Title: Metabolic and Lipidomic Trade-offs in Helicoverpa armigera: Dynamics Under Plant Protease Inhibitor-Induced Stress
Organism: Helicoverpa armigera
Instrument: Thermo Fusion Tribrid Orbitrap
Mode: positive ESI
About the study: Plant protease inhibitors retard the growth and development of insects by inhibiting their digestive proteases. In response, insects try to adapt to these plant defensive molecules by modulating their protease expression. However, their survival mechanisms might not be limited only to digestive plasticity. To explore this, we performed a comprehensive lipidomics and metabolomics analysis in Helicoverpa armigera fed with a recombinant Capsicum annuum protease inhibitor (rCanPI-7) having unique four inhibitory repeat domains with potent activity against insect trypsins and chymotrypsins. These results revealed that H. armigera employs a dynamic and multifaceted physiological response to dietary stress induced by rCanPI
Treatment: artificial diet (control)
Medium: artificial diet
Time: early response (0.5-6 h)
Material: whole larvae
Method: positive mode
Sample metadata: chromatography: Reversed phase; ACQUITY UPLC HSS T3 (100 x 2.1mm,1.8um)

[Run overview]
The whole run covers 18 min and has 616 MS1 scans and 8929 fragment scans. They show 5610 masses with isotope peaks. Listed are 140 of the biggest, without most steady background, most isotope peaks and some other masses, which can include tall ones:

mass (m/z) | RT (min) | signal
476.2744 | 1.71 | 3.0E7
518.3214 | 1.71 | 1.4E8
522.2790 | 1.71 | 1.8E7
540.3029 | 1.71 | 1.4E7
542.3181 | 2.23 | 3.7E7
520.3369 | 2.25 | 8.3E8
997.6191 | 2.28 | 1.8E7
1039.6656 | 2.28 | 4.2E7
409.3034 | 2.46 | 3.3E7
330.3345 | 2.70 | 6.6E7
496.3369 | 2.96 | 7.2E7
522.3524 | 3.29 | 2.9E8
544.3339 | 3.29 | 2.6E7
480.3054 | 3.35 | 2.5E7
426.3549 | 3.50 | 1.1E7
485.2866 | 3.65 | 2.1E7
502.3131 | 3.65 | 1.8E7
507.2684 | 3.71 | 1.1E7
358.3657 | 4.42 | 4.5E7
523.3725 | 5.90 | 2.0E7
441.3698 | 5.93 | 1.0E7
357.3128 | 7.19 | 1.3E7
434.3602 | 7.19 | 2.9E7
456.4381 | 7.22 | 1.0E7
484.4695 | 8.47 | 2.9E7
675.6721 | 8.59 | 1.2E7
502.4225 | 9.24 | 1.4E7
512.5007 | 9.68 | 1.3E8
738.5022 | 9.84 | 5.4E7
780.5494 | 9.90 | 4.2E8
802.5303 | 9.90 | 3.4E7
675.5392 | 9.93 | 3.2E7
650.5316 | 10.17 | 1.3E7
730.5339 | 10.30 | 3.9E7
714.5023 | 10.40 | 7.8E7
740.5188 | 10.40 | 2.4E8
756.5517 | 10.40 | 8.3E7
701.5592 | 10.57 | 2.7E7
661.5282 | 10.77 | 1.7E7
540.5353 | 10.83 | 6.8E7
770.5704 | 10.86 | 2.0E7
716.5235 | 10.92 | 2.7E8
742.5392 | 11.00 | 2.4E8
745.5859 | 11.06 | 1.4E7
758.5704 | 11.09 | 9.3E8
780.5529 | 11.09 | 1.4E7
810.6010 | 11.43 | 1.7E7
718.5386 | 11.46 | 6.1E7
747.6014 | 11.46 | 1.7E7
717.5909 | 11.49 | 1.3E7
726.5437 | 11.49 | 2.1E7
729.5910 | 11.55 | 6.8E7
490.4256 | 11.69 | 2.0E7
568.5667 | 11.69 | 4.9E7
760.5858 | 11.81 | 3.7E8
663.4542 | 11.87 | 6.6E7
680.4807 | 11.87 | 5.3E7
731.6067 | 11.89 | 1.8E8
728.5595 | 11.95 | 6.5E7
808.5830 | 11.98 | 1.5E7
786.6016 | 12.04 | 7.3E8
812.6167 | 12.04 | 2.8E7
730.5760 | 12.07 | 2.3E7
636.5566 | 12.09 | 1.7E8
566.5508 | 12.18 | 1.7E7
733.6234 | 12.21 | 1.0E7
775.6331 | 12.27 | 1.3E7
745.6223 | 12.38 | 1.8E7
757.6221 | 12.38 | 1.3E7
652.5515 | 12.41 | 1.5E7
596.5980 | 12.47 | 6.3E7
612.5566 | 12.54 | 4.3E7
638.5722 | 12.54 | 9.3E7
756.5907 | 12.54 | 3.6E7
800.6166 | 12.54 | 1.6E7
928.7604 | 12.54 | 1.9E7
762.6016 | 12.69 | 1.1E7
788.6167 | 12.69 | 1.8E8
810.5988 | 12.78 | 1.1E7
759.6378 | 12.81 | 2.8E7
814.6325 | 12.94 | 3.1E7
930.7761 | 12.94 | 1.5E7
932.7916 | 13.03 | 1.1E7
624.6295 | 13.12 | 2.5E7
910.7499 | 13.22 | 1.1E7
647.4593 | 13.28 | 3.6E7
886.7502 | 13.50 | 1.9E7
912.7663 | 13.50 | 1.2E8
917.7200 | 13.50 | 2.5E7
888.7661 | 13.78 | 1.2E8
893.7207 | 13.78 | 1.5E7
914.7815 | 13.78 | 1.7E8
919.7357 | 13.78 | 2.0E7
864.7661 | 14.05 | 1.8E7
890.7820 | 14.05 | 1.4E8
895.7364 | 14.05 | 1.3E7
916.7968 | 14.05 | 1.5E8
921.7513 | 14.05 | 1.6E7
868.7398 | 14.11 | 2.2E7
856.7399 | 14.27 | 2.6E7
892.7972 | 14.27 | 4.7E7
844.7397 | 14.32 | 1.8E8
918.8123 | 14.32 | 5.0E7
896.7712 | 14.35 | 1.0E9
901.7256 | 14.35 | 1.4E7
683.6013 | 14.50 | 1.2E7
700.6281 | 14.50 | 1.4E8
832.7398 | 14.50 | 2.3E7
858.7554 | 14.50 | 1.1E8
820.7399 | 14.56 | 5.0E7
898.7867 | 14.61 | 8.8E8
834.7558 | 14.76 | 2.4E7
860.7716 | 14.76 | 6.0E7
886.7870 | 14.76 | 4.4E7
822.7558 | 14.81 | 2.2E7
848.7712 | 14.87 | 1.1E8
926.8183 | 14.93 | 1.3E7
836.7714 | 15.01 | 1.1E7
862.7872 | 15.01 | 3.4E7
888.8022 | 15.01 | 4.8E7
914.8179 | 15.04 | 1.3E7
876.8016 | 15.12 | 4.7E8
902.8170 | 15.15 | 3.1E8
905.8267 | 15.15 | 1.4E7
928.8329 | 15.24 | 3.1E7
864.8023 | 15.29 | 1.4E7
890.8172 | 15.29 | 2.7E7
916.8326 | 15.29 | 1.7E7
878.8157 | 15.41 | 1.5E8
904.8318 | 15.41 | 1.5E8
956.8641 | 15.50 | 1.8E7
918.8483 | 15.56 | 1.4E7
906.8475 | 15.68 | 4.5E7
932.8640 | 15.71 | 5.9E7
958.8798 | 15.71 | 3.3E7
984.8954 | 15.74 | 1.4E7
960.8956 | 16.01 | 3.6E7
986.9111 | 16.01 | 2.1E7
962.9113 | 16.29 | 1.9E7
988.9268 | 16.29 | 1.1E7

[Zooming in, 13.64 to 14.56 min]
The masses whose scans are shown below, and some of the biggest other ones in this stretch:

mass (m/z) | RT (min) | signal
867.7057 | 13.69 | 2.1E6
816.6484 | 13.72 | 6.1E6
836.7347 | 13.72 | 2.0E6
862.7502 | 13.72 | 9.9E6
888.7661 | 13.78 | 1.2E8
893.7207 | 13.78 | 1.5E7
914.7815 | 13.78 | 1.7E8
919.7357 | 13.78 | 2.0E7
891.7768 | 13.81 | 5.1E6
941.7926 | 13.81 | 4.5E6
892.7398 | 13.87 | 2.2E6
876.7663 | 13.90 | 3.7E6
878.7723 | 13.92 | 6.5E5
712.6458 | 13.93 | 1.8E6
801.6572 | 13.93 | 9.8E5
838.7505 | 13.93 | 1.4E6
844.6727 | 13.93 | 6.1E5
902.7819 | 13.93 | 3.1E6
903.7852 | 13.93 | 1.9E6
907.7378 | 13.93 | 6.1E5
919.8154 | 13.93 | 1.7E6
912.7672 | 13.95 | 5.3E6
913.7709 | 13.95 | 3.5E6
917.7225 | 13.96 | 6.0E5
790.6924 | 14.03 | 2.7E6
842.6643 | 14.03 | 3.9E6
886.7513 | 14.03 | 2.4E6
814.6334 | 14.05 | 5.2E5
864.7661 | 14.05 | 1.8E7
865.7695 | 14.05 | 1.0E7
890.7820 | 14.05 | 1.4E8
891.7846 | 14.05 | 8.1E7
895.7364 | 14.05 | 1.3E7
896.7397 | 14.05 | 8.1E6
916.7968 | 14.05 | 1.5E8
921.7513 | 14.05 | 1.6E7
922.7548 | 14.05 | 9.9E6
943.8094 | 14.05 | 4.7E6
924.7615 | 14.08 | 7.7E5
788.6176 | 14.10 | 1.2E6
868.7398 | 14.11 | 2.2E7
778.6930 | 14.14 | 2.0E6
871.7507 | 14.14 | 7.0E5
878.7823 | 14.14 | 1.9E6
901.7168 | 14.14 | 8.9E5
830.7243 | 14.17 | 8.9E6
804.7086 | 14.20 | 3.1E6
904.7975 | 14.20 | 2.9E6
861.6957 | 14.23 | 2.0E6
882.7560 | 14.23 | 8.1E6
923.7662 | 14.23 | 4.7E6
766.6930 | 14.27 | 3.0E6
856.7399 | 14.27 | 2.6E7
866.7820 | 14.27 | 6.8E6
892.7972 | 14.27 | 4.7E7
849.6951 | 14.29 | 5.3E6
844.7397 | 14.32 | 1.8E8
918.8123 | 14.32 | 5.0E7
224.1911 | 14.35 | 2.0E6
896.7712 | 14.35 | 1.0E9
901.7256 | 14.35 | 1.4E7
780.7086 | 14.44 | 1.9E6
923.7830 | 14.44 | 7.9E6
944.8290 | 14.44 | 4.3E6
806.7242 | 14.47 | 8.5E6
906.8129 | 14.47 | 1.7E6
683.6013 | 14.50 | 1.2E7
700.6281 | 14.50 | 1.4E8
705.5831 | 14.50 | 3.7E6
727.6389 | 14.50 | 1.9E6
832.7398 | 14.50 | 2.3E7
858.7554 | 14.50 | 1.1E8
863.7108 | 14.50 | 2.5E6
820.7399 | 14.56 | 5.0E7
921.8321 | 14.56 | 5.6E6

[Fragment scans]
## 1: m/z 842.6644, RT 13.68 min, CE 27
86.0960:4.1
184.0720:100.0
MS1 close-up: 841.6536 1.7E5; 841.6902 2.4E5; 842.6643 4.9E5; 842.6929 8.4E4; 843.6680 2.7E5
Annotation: PC 40:2, C48H92NO8P, [M+H]+; phosphatidylcholine by its class-specific fragments.
Annotated peaks: 184.0720 C5H15NO4P+ | 86.0960 C5H12N+

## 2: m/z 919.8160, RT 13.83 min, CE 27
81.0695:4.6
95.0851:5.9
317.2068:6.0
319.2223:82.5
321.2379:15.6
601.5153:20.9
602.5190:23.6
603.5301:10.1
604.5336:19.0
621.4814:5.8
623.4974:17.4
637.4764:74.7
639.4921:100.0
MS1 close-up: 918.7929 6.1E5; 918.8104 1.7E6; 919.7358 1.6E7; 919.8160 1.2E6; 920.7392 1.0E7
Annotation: Best ion formula, uncertain: C57H108NO7+. What was isolated is the M+1 isotope of that ion. The spectrum may be mixed.

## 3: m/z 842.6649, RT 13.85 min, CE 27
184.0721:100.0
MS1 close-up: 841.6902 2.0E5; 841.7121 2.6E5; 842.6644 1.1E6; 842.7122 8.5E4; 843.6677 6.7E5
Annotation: Likely formula C48H92NO8P ([M+H]+, ion C48H93NO8P+). (p = 1.00). Class: Glycerophospholipids.
Annotated peaks: 184.0721 C5H15NO4P+

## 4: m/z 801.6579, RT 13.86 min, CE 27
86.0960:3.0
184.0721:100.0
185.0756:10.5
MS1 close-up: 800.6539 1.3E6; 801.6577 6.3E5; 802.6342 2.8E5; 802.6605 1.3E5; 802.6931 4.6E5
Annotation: Probably PC O-38:2, C46H90NO7P, as [M+H]+. What was isolated is the M+1 isotope of that ion. (p = 0.83)

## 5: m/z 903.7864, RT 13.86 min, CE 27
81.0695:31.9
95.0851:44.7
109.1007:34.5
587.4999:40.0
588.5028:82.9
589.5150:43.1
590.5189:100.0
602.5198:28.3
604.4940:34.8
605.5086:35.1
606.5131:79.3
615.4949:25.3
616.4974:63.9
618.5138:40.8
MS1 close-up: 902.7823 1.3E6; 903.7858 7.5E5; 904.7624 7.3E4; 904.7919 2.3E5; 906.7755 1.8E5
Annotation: Ion formula C56H104NO7+; adduct and structure open. (p = 0.91) Class: Glycerolipids. What was isolated is the M+1 isotope of that ion.

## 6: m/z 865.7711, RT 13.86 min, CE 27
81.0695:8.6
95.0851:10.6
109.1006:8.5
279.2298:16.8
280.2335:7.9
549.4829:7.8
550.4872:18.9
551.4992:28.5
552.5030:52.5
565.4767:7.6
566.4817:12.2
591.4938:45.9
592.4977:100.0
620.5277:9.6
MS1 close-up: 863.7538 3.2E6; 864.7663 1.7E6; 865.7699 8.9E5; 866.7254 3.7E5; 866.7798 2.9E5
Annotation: Best ion formula, uncertain: C53H102NO7+.

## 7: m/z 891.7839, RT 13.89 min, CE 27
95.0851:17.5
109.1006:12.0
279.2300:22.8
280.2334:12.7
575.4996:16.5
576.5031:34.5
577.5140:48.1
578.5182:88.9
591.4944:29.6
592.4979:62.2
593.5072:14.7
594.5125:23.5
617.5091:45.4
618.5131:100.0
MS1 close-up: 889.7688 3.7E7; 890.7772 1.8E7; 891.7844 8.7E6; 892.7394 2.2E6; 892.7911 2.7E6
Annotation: Best ion formula, uncertain: C55H104NO7+.

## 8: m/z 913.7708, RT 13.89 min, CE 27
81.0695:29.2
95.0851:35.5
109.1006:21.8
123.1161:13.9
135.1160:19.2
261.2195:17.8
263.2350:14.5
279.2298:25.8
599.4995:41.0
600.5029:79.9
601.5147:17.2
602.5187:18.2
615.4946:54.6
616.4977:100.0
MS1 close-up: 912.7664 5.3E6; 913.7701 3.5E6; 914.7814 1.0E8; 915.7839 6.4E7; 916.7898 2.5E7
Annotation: Best ion formula, uncertain: C57H102NO7+.

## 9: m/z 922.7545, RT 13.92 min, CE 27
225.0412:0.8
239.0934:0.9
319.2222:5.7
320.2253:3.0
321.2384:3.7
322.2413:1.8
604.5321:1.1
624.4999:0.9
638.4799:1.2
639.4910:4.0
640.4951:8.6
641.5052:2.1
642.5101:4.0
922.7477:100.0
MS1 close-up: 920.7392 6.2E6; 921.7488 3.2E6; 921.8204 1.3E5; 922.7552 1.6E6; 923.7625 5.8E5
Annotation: Best ion formula, uncertain: C57H102NaO7+.

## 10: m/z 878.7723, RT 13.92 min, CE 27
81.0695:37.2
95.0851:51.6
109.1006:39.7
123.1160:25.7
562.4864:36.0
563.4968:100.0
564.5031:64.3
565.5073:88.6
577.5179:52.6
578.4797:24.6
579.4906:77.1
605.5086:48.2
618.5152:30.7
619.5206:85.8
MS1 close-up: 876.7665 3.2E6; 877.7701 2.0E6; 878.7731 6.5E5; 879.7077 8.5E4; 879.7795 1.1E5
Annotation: Best ion formula, uncertain: C54H104NO7+. (p = 0.80). Class: Glycerolipids. This scan alone may not settle the call.
Annotated peaks: 605.5086 C38H69O5+ | 579.4906 C36H67O5+ | 578.4797 C35H64NO5+ | 577.5179 C37H69O4+ | 563.4968 C36H67O4+ | 123.1160 C9H15+ | 109.1006 C8H13+ | 95.0851 C7H11+ | 81.0695 C6H9+

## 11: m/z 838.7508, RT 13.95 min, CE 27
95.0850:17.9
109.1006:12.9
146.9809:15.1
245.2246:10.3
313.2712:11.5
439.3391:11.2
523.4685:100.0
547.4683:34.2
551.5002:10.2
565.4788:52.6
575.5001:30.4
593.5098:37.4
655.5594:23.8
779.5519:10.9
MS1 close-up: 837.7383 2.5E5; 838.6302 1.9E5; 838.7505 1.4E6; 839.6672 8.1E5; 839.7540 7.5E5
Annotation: Best ion formula, uncertain: C51H100NO7+.
Annotated peaks: 593.5098 C37H69O5+ | 565.4788 C35H65O5+ | 551.5002 C35H67O4+ | 523.4685 C33H63O4+ | 439.3391 C26H47O5+ | 313.2712 C19H37O3+ | 245.2246 C18H29+ | 109.1006 C8H13+ | 95.0850 C7H11+

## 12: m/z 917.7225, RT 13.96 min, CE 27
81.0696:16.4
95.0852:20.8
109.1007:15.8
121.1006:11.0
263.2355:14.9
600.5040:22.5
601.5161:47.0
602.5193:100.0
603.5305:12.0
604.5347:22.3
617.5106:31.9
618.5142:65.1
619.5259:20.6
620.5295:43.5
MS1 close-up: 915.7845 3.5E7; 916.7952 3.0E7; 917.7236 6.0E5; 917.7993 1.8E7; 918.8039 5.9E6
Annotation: Best ion formula, uncertain: C57H98NaO7+. The spectrum may be mixed.
Annotated peaks: 121.1006 C9H13+ | 109.1007 C8H13+ | 95.0852 C7H11+ | 81.0696 C6H9+

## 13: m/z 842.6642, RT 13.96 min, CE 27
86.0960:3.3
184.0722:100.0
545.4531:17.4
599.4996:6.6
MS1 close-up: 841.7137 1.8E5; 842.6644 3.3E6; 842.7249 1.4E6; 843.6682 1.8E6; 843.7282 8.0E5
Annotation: phosphatidylcholine; PC 40:2; C48H92NO8P; [M+H]+.
Annotated peaks: 545.4531 C35H61O4+ | 184.0722 C5H15NO4P+

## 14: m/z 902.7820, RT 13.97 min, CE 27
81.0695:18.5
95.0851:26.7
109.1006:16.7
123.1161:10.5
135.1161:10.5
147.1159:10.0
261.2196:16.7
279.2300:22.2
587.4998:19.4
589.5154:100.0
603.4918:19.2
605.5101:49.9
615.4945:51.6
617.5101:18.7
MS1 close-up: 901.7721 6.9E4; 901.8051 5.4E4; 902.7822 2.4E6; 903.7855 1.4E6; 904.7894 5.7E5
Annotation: Best ion formula, uncertain: C56H104NO7+.
Annotated peaks: 617.5101 C39H69O5+ | 615.4945 C39H67O5+ | 605.5101 C38H69O5+ | 603.4918 C38H67O5+ | 589.5154 C38H69O4+ | 587.4998 C38H67O4+ | 279.2300 C18H31O2+ | 261.2196 C18H29O+ | 147.1159 C11H15+ | 135.1161 C10H15+ | 123.1161 C9H15+ | 109.1006 C8H13+ | 95.0851 C7H11+ | 81.0695 C6H9+

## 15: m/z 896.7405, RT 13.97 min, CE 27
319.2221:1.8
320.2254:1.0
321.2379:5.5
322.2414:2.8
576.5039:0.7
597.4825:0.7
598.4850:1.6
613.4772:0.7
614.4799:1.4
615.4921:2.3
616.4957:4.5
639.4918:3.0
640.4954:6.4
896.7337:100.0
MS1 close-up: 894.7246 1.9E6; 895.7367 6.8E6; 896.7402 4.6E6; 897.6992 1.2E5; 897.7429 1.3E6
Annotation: Best ion formula, uncertain: C55H100NaO7+.

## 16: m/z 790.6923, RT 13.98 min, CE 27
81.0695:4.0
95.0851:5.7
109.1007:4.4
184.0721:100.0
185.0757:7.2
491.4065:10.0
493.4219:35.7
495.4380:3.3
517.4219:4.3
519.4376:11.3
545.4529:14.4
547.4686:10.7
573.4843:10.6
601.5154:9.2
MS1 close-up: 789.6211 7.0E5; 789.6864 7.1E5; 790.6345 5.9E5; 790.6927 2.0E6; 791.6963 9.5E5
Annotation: Probably SM 40:0;O2, C45H93N2O6P, as [M+H]+. What was isolated is the M+1 isotope of that ion. (p = 0.82)

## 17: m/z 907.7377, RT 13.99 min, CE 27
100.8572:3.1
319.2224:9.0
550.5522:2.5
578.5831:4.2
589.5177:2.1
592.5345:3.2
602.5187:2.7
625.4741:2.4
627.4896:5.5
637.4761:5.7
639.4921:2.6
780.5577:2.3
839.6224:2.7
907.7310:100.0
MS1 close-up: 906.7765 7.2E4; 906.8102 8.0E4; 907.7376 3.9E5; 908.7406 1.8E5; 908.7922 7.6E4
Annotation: Best ion formula, uncertain: C56H100NaO7+.
Annotated peaks: 907.7310 C56H100NaO7+ (precursor) | 637.4761 C39H66NaO5+

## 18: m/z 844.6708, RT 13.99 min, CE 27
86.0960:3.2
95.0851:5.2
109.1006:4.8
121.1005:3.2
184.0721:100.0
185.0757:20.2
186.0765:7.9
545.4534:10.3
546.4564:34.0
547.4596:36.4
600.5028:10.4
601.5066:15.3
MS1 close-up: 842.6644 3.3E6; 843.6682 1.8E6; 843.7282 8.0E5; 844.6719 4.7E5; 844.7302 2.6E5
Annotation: Probably PC 40:2, C48H92NO8P, as [M+H]+. What was isolated is the M+2 isotope of that ion. (p = 0.71)

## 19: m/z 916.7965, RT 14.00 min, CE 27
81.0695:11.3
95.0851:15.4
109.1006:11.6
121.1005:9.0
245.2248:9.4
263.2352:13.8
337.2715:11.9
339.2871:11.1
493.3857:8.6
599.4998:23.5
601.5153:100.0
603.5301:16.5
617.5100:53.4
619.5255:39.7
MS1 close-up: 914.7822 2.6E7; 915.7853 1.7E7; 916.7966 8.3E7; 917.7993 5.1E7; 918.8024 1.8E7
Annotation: Best ion formula, uncertain: C57H106NO7+.
Annotated peaks: 619.5255 C39H71O5+ | 617.5100 C39H69O5+ | 603.5301 C39H71O4+ | 601.5153 C39H69O4+ | 599.4998 C39H67O4+ | 493.3857 C30H53O5+ | 339.2871 C21H39O3+ | 337.2715 C21H37O3+ | 263.2352 C18H31O+ | 245.2248 C18H29+ | 121.1005 C9H13+ | 109.1006 C8H13+ | 95.0851 C7H11+ | 81.0695 C6H9+

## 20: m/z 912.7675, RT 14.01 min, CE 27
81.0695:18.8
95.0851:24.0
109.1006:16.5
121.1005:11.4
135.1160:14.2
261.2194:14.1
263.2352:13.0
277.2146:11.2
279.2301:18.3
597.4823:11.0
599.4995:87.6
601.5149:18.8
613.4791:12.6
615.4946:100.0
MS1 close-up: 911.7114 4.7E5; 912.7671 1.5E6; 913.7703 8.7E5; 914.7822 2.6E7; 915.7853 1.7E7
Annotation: Ion formula C55H103NNaO7+; adduct and structure open. This ion alone may not settle the call. (p = 0.92).
Annotated peaks: 613.4791 C37H66NaO5+ | 597.4823 C37H66NaO4+ | 135.1160 C10H15+ | 121.1005 C9H13+ | 109.1006 C8H13+ | 95.0851 C7H11+ | 81.0695 C6H9+

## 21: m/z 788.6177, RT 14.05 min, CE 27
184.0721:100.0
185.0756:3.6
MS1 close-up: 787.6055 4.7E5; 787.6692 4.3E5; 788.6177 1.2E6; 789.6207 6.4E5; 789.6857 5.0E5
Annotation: Likely formula C44H86NO8P ([M+H]+, ion C44H87NO8P+). (p = 0.99). Class: Glycerophospholipids.
Annotated peaks: 184.0721 C5H15NO4P+

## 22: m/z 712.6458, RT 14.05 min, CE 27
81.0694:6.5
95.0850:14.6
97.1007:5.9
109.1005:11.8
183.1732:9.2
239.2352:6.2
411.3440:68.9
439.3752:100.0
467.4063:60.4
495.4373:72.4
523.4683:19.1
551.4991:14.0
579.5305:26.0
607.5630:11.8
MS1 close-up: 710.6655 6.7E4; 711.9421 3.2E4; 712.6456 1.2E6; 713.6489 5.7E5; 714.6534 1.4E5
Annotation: triacylglycerol; TG 40:0; C43H82O6; [M+NH4]+. Only the total of carbons and double bonds is known.
Annotated peaks: 607.5630 C39H75O4+ | 579.5305 C37H71O4+ | 551.4991 C35H67O4+ | 523.4683 C33H63O4+ | 495.4373 C31H59O4+ | 467.4063 C29H55O4+ | 439.3752 C27H51O4+ | 411.3440 C25H47O4+ | 239.2352 C16H31O+ | 183.1732 C12H23O+ | 109.1005 C8H13+ | 97.1007 C7H13+ | 95.0850 C7H11+ | 81.0694 C6H9+

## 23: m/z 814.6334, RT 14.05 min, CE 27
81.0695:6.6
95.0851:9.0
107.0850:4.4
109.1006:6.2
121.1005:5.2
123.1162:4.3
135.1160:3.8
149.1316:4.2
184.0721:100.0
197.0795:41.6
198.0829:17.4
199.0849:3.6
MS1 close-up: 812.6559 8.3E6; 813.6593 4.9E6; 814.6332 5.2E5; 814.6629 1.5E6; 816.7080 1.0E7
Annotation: Likely formula C46H88NO8P ([M+H]+, ion C46H89NO8P+). (p = 0.90). Class: Glycerophospholipids.
Annotated peaks: 197.0795 C10H13O4+ | 184.0721 C5H15NO4P+ | 149.1316 C11H17+ | 123.1162 C9H15+ | 121.1005 C9H13+ | 109.1006 C8H13+ | 107.0850 C8H11+ | 95.0851 C7H11+ | 81.0695 C6H9+

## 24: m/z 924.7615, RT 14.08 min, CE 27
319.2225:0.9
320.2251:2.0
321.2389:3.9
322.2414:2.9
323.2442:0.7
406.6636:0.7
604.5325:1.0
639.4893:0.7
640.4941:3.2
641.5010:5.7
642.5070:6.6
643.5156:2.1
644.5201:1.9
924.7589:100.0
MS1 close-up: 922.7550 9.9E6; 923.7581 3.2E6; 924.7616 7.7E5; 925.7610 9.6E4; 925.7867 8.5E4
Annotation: Ion formula C56H103NNaO7+; adduct and structure open. This ion alone may not settle the call. (p = 0.91).
Annotated peaks: 924.7589 C56H103NNaO7+ (precursor) | 639.4893 C39H68NaO5+

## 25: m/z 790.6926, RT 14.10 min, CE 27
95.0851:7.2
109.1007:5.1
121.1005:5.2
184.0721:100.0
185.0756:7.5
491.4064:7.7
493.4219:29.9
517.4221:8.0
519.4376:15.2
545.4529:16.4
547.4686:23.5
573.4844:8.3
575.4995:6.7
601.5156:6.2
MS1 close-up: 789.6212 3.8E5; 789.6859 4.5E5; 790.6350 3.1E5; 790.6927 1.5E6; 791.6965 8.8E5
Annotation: Lipid: TG 46:3 (C49H88O6, [M+NH4]+).
Annotated peaks: 601.5156 C39H69O4+ | 575.4995 C37H67O4+ | 573.4844 C37H65O4+ | 547.4686 C35H63O4+ | 545.4529 C35H61O4+ | 519.4376 C33H59O4+ | 517.4221 C33H57O4+ | 493.4219 C31H57O4+ | 491.4064 C31H55O4+ | 121.1005 C9H13+ | 109.1007 C8H13+ | 95.0851 C7H11+

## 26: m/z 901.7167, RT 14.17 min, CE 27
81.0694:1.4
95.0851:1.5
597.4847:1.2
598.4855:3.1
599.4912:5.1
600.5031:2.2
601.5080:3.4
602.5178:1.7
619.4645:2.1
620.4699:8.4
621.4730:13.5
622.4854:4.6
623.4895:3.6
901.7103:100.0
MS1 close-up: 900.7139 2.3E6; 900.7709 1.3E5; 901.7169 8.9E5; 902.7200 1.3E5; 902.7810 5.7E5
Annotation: By mass alone: 95.0851 C7H11+, 81.0694 C6H9+. No formula scored well. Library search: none.

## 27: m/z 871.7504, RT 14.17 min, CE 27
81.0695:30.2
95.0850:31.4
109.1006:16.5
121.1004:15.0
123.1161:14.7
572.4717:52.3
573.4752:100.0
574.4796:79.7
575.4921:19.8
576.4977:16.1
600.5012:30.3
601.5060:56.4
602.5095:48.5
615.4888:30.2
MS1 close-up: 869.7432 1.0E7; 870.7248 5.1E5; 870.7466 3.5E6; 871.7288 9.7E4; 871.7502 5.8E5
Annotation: Ion formula C54H99N2O6+; adduct and structure open. This ion alone may not settle the call. (p = 0.93).
Annotated peaks: 602.5095 C38H68NO4+ | 576.4977 C36H66NO4+ | 575.4921 C32H67N2O6+ | 574.4796 C36H64NO4+ | 123.1161 C9H15+ | 121.1004 C9H13+ | 109.1006 C8H13+ | 95.0850 C7H11+ | 81.0695 C6H9+

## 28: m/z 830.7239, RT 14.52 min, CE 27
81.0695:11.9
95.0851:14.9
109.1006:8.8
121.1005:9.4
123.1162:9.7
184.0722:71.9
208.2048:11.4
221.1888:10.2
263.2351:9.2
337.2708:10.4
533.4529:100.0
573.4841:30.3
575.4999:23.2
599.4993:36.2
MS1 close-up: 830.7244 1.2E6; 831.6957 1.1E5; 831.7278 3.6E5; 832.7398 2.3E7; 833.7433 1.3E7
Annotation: Level 3: TG 49:4 | C52H92O6 | [M+NH4]+.
Annotated peaks: 599.4993 C39H67O4+ | 575.4999 C37H67O4+ | 573.4841 C37H65O4+ | 533.4529 C34H61O4+ | 337.2708 C21H37O3+ | 263.2351 C18H31O+ | 221.1888 C15H25O+ | 208.2048 C14H26N+ | 123.1162 C9H15+ | 121.1005 C9H13+ | 109.1006 C8H13+ | 95.0851 C7H11+ | 81.0695 C6H9+

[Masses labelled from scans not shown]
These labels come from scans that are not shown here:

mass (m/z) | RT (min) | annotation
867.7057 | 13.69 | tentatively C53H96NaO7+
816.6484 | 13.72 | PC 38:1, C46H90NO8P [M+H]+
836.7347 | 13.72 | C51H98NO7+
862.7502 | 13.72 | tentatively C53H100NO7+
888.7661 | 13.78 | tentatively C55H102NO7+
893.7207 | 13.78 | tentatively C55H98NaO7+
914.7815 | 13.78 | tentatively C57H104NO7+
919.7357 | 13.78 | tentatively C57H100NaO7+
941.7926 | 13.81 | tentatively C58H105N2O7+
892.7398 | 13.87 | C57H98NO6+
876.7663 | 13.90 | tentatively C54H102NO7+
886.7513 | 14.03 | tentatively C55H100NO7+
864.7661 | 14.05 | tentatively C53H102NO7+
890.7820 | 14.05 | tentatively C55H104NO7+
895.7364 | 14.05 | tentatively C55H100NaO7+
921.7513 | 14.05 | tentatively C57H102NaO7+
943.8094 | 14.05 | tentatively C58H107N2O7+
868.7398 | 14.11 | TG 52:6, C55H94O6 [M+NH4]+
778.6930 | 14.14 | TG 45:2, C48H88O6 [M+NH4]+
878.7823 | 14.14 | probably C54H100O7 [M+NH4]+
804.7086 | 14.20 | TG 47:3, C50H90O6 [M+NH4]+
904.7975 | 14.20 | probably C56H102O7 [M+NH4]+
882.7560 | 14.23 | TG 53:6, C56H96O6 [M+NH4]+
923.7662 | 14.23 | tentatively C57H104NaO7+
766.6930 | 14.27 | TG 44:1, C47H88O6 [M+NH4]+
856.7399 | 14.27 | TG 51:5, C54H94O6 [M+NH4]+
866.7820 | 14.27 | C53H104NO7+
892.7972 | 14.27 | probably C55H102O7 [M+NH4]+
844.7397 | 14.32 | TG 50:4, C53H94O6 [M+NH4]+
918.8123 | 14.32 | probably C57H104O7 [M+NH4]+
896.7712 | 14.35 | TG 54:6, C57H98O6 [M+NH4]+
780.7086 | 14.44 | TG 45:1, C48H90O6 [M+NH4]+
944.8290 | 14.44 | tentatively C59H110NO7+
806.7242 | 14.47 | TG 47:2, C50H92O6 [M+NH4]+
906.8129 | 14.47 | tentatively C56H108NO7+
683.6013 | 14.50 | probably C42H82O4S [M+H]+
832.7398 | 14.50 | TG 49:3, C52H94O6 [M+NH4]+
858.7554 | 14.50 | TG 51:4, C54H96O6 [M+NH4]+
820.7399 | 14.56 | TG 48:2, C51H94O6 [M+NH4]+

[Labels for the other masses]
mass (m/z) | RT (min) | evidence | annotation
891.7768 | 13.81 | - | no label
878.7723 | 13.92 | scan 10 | tentatively C54H104NO7+
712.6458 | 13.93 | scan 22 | TG 40:0, C43H82O6 [M+NH4]+
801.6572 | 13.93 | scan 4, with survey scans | probably an isotope peak of 800.6538
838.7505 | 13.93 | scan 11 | tentatively C51H100NO7+
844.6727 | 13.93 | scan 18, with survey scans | probably an isotope peak of 842.6643
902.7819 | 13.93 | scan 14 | tentatively C56H104NO7+
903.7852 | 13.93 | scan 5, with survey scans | probably an isotope peak of 902.7819
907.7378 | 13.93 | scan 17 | tentatively C56H100NaO7+
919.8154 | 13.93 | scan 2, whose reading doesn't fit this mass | no label
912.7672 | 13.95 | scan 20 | probably C55H103NNaO7+
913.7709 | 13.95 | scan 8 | perhaps an isotope peak of C57H102NO7+
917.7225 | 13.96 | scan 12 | tentatively C57H98NaO7+ (the spectrum may be mixed)
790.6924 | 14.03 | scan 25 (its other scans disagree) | TG 46:3, C49H88O6 [M+NH4]+
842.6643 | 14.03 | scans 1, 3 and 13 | PC 40:2, C48H92NO8P [M+H]+
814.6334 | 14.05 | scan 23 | probably C46H88NO8P [M+H]+
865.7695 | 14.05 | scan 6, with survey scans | probably an isotope peak of 864.7661
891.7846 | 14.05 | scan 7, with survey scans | probably an isotope peak of 890.7820
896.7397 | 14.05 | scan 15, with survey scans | probably an isotope peak of 895.7364
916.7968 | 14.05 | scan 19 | tentatively C57H106NO7+
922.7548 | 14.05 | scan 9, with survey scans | probably an isotope peak of 921.7513
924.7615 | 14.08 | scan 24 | probably C56H103NNaO7+
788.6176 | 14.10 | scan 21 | probably C44H86NO8P [M+H]+
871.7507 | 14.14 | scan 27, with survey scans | probably an isotope peak of 868.7398, and not the ion that its scan alone suggests
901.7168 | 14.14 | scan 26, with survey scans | probably an isotope peak of 899.7106
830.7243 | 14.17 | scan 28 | TG 49:4, C52H92O6 [M+NH4]+
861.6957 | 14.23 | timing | probably [M+Na]+ of the molecule that gives 856.7399 (TG 51:5)
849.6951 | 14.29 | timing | probably [M+Na]+ of the molecule that gives 844.7397 (TG 50:4)
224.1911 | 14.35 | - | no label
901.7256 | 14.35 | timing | probably [M+Na]+ of the molecule that gives 896.7712 (TG 54:6)
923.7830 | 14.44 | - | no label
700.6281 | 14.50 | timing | probably [M+NH4]+ of the molecule that gives 683.6013 (C42H82O4S)
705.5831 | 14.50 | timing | probably [M+Na]+ of the molecule that gives 683.6013 (C42H82O4S)
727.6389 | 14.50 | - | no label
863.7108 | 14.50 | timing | probably [M+Na]+ of the molecule that gives 858.7554 (TG 51:4)
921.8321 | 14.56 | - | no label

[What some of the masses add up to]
- At 14.27 min, 2 masses probably come from one molecule, TG 51:5 (C54H94O6): 856.7399 [M+NH4]+ and 861.6957 [M+Na]+.
- At 14.32 min, 2 masses probably come from one molecule, TG 50:4 (C53H94O6): 844.7397 [M+NH4]+ and 849.6951 [M+Na]+.
- At 14.35 min, 2 masses probably come from one molecule, TG 54:6 (C57H98O6): 896.7712 [M+NH4]+ and 901.7256 [M+Na]+.
- At 14.50 min, 2 masses probably come from one molecule, TG 51:4 (C54H96O6): 858.7554 [M+NH4]+ and 863.7108 [M+Na]+.
- At 14.50 min, 3 masses probably come from one molecule, C42H82O4S: 683.6013 [M+H]+, 705.5831 [M+Na]+ and 700.6281 [M+NH4]+.